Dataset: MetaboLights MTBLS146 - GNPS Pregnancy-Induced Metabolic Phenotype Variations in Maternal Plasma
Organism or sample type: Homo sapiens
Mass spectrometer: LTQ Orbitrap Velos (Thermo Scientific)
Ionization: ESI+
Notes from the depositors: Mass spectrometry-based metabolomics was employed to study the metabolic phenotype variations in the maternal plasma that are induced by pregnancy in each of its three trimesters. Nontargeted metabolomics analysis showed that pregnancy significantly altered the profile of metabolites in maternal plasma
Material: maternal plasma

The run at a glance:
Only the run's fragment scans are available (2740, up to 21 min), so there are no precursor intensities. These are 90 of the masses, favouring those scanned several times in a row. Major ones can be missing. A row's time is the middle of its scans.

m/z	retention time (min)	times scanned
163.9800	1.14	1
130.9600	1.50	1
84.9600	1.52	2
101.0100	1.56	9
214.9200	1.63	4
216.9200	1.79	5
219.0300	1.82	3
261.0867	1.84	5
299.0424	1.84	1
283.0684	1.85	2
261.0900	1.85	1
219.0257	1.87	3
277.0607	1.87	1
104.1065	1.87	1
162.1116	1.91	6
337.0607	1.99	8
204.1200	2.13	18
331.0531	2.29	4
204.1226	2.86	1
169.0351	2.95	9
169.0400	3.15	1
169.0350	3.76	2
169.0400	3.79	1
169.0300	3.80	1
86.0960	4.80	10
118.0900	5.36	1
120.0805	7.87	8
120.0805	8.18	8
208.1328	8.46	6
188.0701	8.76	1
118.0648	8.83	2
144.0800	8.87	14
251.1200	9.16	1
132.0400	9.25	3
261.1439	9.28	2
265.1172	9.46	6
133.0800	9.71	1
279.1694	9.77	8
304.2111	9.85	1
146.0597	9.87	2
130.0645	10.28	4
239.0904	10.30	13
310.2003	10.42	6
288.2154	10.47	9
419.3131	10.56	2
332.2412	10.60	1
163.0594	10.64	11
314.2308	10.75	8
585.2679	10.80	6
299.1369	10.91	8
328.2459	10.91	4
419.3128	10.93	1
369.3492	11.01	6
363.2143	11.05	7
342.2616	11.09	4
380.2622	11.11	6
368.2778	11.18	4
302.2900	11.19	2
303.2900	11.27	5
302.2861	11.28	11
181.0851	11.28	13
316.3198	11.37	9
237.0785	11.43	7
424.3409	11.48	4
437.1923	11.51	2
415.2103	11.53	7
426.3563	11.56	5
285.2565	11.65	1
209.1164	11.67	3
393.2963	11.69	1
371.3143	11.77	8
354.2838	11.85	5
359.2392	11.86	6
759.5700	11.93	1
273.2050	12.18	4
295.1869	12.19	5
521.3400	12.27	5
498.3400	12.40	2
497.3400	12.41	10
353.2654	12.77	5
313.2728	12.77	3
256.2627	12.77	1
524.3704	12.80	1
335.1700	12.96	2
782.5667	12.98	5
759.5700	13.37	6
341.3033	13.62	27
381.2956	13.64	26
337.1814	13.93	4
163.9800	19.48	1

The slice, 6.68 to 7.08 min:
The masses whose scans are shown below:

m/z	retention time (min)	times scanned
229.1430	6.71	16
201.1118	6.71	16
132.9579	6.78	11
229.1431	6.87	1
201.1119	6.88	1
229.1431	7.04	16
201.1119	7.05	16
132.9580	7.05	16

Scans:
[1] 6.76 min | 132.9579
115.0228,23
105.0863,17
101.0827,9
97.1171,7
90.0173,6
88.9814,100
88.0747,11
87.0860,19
Reads as inorganic or metal-containing ion. A better scan would help confirm this.

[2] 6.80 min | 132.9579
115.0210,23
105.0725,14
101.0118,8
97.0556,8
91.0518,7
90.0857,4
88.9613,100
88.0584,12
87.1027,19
Reads as inorganic or metal-containing ion. A better scan would help confirm this.

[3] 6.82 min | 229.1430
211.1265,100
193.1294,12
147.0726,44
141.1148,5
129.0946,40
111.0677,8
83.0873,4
Best ion formula, uncertain: C12H21O4+. A better scan would help confirm this. Much of the strong signal is not assigned to this ion.

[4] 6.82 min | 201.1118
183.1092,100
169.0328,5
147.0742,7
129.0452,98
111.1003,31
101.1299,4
Best ion formula, uncertain: C10H17O4+. A better scan would help confirm this. Much of the strong signal is not assigned to this ion.

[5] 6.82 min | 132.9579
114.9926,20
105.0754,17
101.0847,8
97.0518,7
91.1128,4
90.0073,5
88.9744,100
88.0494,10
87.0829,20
Reads as inorganic or metal-containing ion. A better scan would help confirm this.

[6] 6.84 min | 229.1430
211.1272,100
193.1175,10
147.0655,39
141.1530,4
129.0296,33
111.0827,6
Best ion formula, uncertain: C12H21O4+. A better scan would help confirm this. Much of the strong signal is not assigned to this ion.

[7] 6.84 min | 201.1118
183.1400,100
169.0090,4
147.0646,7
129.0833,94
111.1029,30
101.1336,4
Best ion formula, uncertain: C10H17O4+. A better scan would help confirm this. Much of the strong signal is not assigned to this ion.

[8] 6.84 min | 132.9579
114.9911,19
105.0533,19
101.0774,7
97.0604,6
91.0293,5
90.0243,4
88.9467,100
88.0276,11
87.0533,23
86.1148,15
Reads as inorganic or metal-containing ion. A better scan would help confirm this.

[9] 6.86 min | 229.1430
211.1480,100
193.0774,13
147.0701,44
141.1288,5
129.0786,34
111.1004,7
The ion is C12H21O4+. A better scan would help confirm this. Much of the strong signal is not assigned to this ion.

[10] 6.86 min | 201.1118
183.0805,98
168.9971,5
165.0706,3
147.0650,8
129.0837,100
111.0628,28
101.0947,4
Best ion formula, uncertain: C10H17O4+. A better scan would help confirm this. Much of the strong signal is not assigned to this ion.

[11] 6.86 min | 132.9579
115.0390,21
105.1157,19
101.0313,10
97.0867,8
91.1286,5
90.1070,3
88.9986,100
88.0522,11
Reads as inorganic or metal-containing ion. A better scan would help confirm this.

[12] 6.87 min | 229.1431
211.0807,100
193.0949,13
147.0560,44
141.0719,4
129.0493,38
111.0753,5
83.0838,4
Best ion formula, uncertain: C12H21O4+. A better scan would help confirm this. Much of the strong signal is not assigned to this ion.

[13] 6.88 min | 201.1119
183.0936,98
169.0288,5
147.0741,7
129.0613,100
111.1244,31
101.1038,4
Best ion formula, uncertain: C10H17O4+. A better scan would help confirm this. Much of the strong signal is not assigned to this ion.

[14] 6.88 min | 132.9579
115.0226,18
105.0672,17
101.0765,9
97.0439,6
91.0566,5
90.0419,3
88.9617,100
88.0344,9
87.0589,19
Reads as inorganic or metal-containing ion. A better scan would help confirm this.

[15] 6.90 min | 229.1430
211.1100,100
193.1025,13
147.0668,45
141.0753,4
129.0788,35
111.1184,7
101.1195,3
The ion is C12H21O4+. A better scan would help confirm this. Much of the strong signal is not assigned to this ion.

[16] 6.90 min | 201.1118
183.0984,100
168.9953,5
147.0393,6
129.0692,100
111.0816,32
Best ion formula, uncertain: C10H17O4+. A better scan would help confirm this.
Peak assignments: 111.0816 = C7H11O+ (loss of C3H6O3); 129.0692 = C10H9+

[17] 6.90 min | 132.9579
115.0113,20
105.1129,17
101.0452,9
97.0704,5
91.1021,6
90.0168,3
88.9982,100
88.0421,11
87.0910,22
Reads as inorganic or metal-containing ion. A better scan would help confirm this.

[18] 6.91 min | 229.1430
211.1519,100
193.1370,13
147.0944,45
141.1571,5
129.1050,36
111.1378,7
Best ion formula, uncertain: C12H21O4+. A better scan would help confirm this. Much of the strong signal is not assigned to this ion.

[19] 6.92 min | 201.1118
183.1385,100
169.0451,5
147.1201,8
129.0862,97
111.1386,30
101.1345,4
Best ion formula, uncertain: C10H17O4+. A better scan would help confirm this. Much of the strong signal is not assigned to this ion.

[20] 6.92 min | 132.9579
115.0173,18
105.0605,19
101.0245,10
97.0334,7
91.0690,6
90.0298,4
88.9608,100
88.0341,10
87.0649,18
Reads as inorganic or metal-containing ion.

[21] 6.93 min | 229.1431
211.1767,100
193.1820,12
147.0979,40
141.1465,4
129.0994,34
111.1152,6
Best ion formula, uncertain: C12H21O4+. A better scan would help confirm this. Much of the strong signal is not assigned to this ion.

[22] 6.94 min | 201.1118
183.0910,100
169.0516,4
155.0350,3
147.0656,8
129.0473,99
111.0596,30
Best ion formula, uncertain: C10H17O4+. A better scan would help confirm this. Much of the strong signal is not assigned to this ion.

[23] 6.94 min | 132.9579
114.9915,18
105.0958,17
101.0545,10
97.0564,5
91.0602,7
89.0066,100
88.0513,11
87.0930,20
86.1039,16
Reads as inorganic or metal-containing ion. A better scan would help confirm this.

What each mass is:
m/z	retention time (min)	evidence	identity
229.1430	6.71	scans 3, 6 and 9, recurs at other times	tentatively C12H21O4+ (the spectrum may be mixed) (perhaps background, or a peak's tail)
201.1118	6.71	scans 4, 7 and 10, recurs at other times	tentatively C10H17O4+ (the spectrum may be mixed) (perhaps background, or a peak's tail)
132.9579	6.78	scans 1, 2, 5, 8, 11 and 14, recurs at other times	probably an inorganic or metal-containing ion (perhaps background, or a peak's tail)
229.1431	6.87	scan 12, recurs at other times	tentatively C12H21O4+ (the spectrum may be mixed) (perhaps background, or a peak's tail)
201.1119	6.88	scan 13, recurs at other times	tentatively C10H17O4+ (the spectrum may be mixed) (perhaps background, or a peak's tail)
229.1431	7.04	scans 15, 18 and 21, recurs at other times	probably C12H21O4+ (the spectrum may be mixed) (perhaps background, or a peak's tail)
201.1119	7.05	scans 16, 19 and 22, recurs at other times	tentatively C10H17O4+ (perhaps background, or a peak's tail)
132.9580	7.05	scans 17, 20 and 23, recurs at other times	probably an inorganic or metal-containing ion (perhaps background, or a peak's tail)